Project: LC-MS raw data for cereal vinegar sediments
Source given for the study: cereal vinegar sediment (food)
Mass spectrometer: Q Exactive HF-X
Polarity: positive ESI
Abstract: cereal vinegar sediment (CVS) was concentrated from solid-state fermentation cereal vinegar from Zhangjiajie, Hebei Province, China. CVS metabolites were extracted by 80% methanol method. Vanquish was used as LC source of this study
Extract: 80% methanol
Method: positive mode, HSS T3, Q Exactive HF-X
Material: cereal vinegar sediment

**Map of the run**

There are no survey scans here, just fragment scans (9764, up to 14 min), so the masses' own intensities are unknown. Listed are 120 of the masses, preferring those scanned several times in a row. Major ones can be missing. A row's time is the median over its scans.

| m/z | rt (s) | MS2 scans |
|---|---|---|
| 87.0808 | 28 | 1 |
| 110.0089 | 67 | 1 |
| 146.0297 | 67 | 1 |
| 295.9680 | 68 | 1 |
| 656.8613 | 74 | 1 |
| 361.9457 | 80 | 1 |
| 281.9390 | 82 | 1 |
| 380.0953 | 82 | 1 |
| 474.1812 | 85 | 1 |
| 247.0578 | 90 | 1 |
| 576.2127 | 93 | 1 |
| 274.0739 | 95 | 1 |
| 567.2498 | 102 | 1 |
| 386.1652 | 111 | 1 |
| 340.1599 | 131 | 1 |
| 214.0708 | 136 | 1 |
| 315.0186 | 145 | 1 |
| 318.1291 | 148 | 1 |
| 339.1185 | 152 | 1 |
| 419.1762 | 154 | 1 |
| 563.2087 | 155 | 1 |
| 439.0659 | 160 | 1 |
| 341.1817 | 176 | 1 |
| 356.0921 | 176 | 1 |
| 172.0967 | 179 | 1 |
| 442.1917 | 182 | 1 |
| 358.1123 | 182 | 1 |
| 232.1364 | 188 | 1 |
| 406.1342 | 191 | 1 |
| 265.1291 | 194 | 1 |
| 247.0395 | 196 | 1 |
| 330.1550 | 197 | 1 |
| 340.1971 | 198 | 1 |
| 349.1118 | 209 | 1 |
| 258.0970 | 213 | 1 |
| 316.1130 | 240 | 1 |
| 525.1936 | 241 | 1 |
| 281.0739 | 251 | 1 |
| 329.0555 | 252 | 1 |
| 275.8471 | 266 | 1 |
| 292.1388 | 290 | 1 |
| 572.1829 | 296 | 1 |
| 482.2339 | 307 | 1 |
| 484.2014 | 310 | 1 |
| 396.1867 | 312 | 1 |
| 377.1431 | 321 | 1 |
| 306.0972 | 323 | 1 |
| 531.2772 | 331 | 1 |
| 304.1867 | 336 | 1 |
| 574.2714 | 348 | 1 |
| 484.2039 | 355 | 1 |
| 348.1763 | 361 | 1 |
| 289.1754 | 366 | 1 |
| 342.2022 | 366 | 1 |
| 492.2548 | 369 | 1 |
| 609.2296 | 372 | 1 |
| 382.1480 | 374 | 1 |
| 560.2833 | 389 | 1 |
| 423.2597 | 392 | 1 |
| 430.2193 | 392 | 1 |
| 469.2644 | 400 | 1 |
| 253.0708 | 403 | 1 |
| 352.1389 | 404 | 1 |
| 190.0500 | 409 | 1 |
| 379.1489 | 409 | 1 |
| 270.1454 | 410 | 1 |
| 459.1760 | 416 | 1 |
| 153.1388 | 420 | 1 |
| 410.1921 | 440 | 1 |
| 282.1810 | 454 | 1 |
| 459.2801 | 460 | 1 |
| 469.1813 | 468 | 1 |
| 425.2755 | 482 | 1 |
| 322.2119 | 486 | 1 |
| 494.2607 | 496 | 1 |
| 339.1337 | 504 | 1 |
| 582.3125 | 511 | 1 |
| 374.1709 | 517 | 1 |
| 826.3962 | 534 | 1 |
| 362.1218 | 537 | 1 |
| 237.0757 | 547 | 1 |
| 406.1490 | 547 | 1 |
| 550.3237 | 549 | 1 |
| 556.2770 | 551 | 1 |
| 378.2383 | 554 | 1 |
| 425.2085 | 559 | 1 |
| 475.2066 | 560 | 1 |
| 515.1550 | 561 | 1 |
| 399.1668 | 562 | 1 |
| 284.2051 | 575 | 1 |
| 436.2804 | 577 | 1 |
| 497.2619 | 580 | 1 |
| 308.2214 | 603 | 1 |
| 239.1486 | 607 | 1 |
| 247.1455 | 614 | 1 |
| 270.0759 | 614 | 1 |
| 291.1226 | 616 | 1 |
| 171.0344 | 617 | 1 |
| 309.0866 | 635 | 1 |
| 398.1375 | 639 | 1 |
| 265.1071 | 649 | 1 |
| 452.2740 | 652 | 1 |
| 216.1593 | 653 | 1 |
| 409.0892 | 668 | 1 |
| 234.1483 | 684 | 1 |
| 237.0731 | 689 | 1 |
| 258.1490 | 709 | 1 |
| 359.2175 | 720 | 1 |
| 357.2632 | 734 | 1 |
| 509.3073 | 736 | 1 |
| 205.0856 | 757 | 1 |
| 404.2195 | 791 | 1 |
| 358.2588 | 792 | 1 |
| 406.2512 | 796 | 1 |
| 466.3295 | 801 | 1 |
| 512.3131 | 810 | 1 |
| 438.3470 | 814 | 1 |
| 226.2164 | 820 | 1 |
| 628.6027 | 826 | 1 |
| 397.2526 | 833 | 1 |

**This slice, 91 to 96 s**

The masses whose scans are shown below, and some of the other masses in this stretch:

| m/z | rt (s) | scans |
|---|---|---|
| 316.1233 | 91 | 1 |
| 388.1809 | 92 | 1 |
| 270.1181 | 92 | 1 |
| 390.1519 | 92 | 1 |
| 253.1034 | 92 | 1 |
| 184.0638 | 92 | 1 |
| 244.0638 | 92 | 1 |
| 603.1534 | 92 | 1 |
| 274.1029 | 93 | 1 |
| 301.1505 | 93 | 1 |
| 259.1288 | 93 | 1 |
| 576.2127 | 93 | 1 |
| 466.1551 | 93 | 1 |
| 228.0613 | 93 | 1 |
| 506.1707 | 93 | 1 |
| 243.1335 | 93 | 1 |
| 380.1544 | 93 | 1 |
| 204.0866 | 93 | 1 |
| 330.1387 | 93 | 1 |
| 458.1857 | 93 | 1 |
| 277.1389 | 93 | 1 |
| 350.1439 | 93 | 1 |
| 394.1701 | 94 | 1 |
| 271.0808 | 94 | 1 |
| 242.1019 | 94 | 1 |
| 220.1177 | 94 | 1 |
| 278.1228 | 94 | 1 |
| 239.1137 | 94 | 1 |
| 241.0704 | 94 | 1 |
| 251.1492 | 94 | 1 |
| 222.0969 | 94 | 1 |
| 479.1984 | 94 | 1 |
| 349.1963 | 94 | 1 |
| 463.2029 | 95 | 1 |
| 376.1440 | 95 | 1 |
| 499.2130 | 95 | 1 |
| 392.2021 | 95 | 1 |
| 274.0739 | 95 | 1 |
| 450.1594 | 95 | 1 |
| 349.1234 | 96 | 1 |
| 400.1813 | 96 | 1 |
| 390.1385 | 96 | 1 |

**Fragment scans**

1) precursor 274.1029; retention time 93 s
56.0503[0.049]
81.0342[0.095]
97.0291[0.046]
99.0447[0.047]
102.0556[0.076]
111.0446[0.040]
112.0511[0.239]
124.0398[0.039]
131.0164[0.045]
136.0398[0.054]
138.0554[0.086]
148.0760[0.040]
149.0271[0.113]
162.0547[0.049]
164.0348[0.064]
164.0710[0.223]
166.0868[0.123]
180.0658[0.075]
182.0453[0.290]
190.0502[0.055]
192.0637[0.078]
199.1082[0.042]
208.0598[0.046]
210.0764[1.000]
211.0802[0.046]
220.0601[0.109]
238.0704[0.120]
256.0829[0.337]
Losses from the precursor: C6H10O5 to 112.0511. By mass alone: 138.0554 C7H8NO2+, 112.0511 C4H6N3O+, 102.0556 C4H8NO2+, 81.0342 C5H5O+. Formula: undetermined. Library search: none.

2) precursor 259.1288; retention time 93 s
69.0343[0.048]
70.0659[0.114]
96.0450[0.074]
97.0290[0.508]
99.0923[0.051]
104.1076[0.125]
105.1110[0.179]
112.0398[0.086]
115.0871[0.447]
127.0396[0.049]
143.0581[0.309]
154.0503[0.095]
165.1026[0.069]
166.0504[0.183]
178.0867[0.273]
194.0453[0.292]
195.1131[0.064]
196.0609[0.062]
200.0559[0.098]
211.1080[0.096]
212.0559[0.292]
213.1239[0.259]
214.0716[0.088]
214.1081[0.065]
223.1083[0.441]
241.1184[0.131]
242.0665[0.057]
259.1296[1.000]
The ion is C11H19N2O5+. Confidence 0.97.

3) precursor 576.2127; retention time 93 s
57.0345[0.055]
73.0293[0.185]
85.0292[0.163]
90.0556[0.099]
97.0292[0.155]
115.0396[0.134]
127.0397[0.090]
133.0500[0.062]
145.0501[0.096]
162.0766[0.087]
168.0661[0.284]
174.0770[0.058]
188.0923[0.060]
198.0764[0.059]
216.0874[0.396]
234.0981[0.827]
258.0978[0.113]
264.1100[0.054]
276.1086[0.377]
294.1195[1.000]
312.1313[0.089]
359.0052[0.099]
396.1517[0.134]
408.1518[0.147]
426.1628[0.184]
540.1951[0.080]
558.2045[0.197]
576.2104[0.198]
Losses from the precursor: H2O to 558.2045, C6H12O6 to 396.1517. C21H38NO17+; most likely C21H37NO17 as [M+H]+. No structure assigned. Confidence 0.86. Likely class: Organooxygen compounds.

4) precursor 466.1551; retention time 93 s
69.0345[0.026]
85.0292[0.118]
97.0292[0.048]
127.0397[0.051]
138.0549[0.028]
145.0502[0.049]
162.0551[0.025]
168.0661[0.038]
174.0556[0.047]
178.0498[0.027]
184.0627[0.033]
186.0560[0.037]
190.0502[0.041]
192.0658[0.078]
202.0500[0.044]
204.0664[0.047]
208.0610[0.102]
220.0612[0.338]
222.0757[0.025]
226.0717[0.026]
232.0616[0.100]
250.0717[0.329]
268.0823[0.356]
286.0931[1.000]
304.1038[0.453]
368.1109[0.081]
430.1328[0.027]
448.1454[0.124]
The ion is C18H28NO13+. Confidence 0.99. Likely class: Organooxygen compounds.

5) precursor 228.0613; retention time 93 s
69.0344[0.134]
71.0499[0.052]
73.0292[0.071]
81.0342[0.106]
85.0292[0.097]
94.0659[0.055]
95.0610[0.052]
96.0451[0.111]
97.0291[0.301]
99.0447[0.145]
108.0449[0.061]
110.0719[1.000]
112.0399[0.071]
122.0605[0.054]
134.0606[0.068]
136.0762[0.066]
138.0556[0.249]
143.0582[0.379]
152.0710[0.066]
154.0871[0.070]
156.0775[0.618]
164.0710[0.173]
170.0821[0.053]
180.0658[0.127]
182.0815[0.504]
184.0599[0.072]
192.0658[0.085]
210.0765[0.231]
By mass alone: 156.0775 C6H10N3O2+, 110.0719 C5H8N3+, 99.0447 C5H7O2+, 97.0291 C5H5O2+, 69.0344 C4H5O+. Possible markers: 110.0719 (histidine immonium). Formula: undetermined. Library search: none.

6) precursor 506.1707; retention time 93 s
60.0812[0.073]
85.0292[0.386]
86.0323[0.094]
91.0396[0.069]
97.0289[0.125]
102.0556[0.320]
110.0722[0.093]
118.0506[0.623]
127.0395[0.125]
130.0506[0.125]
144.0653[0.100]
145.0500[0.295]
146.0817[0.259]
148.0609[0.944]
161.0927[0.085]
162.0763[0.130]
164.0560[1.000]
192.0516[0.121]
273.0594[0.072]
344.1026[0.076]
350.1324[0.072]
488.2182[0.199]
By mass alone: 146.0817 C6H12NO3+, 145.0500 C6H9O4+, 118.0506 C4H8NO3+, 102.0556 C4H8NO2+, 85.0292 C4H5O2+. Possible markers: 85.0292 (the acylcarnitine marker). Formula: undetermined. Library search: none.

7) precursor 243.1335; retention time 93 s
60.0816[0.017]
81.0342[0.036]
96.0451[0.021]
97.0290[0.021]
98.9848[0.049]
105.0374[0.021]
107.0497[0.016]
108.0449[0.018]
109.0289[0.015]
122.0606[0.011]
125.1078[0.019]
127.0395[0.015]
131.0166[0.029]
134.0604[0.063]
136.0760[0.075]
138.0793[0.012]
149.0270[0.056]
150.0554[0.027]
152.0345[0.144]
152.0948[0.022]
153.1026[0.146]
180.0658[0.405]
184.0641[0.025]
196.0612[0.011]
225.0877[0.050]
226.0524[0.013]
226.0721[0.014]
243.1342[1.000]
By mass alone: 153.1026 C8H13N2O+, 136.0760 C8H10NO+, 97.0290 C5H5O2+, 96.0451 C5H6NO+, 81.0342 C5H5O+. Possible markers: 136.0760 (tyrosine immonium). Formula: undetermined. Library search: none.

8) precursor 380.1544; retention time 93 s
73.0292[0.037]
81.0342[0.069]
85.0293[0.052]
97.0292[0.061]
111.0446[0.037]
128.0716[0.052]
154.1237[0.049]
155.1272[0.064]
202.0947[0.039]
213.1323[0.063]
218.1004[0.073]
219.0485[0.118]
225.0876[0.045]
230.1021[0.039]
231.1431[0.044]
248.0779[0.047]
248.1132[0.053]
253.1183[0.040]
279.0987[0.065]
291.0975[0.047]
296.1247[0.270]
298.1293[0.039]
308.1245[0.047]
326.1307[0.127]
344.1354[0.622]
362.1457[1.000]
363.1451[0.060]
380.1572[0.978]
Losses from the precursor: H2O to 362.1457, 2 H2O to 344.1354. By mass alone: 128.0716 C6H10NO2+, 97.0292 C5H5O2+, 85.0293 C4H5O2+, 81.0342 C5H5O+. Formula: undetermined. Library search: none.

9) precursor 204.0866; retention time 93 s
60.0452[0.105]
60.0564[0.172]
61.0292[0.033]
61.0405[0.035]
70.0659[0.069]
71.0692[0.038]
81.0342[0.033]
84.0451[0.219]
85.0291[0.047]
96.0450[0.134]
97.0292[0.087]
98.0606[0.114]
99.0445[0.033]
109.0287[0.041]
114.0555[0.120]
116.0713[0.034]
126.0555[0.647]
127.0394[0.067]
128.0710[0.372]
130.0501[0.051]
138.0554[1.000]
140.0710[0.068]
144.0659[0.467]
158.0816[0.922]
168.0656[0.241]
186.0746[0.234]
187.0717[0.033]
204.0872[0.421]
The ion is C8H14NO5+. Confidence 1.00.

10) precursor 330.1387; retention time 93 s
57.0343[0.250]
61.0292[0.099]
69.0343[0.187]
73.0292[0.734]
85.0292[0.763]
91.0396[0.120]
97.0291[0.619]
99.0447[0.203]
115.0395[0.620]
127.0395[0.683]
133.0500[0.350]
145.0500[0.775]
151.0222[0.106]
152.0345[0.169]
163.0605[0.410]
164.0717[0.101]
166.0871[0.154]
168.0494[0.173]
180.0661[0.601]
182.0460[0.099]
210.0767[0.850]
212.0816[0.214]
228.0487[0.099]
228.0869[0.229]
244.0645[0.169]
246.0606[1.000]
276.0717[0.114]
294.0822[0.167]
By mass alone: 127.0395 C6H7O3+, 115.0395 C5H7O3+, 97.0291 C5H5O2+, 85.0292 C4H5O2+, 73.0292 C3H5O2+. Formula: undetermined. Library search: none.

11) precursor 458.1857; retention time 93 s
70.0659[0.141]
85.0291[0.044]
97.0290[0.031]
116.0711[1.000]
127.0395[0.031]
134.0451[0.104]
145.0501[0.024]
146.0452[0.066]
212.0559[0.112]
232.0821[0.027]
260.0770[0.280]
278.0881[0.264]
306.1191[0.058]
By mass alone: 116.0711 C5H10NO2+, 70.0659 C4H8N+. Formula: undetermined. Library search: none.

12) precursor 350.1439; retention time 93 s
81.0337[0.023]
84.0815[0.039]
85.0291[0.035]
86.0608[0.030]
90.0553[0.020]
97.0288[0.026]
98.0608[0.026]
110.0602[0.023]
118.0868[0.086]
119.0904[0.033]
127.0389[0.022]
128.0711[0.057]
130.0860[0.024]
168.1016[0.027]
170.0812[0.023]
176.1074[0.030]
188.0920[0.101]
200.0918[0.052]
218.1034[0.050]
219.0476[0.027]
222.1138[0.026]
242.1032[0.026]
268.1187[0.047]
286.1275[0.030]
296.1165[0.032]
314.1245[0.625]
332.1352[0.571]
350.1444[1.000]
Losses from the precursor: H2O to 332.1352, 2 H2O to 314.1245, C6H10O5 to 188.0920. Ion formula probably C14H24NO9+. Confidence 0.72.

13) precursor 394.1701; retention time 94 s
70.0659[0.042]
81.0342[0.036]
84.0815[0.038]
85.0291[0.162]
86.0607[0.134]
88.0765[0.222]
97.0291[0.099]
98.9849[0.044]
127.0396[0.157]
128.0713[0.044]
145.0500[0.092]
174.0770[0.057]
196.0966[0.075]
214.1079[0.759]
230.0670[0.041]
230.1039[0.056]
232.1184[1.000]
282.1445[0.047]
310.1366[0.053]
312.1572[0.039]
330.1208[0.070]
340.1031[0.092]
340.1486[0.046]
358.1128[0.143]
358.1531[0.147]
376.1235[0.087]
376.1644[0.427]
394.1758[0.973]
Losses from the precursor: C6H10O5 to 232.1184, C6H12O6 to 214.1079. By mass alone: 127.0396 C6H7O3+, 97.0291 C5H5O2+, 88.0765 C4H10NO+, 86.0607 C4H8NO+, 85.0291 C4H5O2+. Formula: undetermined. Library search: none.

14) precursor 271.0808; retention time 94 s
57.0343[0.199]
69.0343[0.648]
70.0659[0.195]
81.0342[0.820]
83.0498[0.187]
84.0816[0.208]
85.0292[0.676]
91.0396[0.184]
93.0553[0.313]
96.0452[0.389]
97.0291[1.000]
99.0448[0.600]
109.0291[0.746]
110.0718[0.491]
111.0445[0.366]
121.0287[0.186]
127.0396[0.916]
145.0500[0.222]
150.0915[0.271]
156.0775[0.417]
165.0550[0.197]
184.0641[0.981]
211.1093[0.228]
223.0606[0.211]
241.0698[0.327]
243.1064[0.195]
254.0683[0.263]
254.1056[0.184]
Losses from the precursor: C6H10O5 to 109.0291. By mass alone: 127.0396 C6H7O3+, 109.0291 C6H5O2+, 97.0291 C5H5O2+, 85.0292 C4H5O2+, 81.0342 C5H5O+. Formula: undetermined. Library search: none.

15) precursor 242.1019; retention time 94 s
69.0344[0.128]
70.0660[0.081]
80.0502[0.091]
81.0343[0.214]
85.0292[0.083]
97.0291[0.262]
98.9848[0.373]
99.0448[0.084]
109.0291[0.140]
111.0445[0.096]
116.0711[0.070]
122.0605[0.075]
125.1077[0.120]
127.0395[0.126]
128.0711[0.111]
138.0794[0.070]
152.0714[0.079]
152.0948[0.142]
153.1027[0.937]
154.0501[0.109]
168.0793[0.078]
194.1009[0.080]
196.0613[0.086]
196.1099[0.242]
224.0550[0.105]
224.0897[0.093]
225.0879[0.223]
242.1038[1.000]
The ion is C11H16NO5+. This ion alone may not settle the call.

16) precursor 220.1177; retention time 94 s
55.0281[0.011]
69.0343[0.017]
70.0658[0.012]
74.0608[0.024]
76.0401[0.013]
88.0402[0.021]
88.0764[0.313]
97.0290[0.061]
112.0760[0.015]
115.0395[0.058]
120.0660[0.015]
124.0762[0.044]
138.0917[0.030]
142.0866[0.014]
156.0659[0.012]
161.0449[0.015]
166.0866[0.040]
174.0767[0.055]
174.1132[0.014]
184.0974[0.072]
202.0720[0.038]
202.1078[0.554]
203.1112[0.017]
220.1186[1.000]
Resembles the [M+H]+ spectrum of a known compound (CCNC(C=O)C(O)C(O)C(O)CO, m/z 208.1179); the precursor differs by +C. So [M+H]+ of C9H17NO5. The formula is firmer than the structure.

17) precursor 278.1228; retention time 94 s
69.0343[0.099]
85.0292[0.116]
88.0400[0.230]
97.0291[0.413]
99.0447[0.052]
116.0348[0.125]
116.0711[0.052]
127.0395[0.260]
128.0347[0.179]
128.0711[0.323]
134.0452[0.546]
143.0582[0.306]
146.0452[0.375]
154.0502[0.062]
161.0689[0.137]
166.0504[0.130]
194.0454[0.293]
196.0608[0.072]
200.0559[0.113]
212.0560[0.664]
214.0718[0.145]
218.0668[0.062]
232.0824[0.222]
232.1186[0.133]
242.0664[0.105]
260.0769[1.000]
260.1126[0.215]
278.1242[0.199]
Losses from the precursor: H2O to 260.1126, CH2O2 to 232.1186, C2H6O to 232.0824. C11H20NO7+; most likely C11H19NO7 as [M+H]+. No structure assigned. Confidence 0.84.

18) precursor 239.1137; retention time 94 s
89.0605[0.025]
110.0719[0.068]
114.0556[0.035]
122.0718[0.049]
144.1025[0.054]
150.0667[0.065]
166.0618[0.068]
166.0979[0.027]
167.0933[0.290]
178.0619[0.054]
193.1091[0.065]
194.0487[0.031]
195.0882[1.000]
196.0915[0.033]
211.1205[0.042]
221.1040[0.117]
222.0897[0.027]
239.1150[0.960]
C10H15N4O3+; most likely C10H14N4O3 as [M+H]+. No structure assigned. Confidence 0.89. Likely class: Carboxylic acids and derivatives.
Possible structures for C10H14N4O3 [M+H]+ (probability): CC(O)C1NC(=O)C(Cc2cnc[nH]2)NC1=O (in silico): 16% | not listed: 84%

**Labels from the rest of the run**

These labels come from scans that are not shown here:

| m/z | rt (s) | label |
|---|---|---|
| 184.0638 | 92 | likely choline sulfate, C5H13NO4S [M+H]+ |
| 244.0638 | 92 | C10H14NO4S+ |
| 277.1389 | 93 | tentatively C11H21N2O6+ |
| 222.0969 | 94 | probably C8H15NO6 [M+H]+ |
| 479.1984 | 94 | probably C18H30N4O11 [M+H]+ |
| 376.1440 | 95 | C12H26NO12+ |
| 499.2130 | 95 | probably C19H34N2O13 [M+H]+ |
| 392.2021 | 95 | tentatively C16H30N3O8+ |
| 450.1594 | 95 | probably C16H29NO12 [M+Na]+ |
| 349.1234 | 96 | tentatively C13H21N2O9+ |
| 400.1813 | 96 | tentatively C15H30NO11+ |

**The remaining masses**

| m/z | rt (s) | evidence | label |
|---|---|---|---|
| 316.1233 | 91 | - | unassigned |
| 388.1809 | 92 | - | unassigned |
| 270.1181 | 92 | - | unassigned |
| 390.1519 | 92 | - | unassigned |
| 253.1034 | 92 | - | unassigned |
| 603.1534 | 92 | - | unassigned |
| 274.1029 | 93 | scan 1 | unassigned |
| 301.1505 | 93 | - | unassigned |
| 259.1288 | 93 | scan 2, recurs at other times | C11H19N2O5+ (perhaps background, or a peak's tail) |
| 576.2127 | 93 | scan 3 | probably C21H37NO17 [M+H]+ |
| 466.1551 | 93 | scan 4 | C18H28NO13+ |
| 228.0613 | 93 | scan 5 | unassigned |
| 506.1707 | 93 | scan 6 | unassigned |
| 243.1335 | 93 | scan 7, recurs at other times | unassigned (perhaps background, or a peak's tail) |
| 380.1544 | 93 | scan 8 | unassigned |
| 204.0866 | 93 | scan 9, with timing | probably [M+H-H2O]+ of the molecule that gives 222.0969 (C8H15NO6) |
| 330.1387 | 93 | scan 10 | unassigned |
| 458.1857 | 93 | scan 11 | unassigned |
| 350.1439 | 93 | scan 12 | tentatively C14H24NO9+ |
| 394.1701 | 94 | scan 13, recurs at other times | unassigned (perhaps background, or a peak's tail) |
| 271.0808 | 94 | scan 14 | unassigned |
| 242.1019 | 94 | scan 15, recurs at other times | probably C11H16NO5+ (perhaps background, or a peak's tail) |
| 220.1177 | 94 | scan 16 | probably C9H17NO5 [M+H]+ |
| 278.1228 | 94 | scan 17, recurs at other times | probably C11H19NO7 [M+H]+ (perhaps background, or a peak's tail) |
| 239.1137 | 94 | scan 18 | probably C10H14N4O3 [M+H]+ |
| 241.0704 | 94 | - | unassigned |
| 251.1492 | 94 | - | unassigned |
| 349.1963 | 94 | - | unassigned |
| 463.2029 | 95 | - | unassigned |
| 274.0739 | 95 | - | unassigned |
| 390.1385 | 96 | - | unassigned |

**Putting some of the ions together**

- At 94 s, 2 masses probably come from one molecule, C8H15NO6: 222.0969 [M+H]+ and 204.0866 [M+H-H2O]+.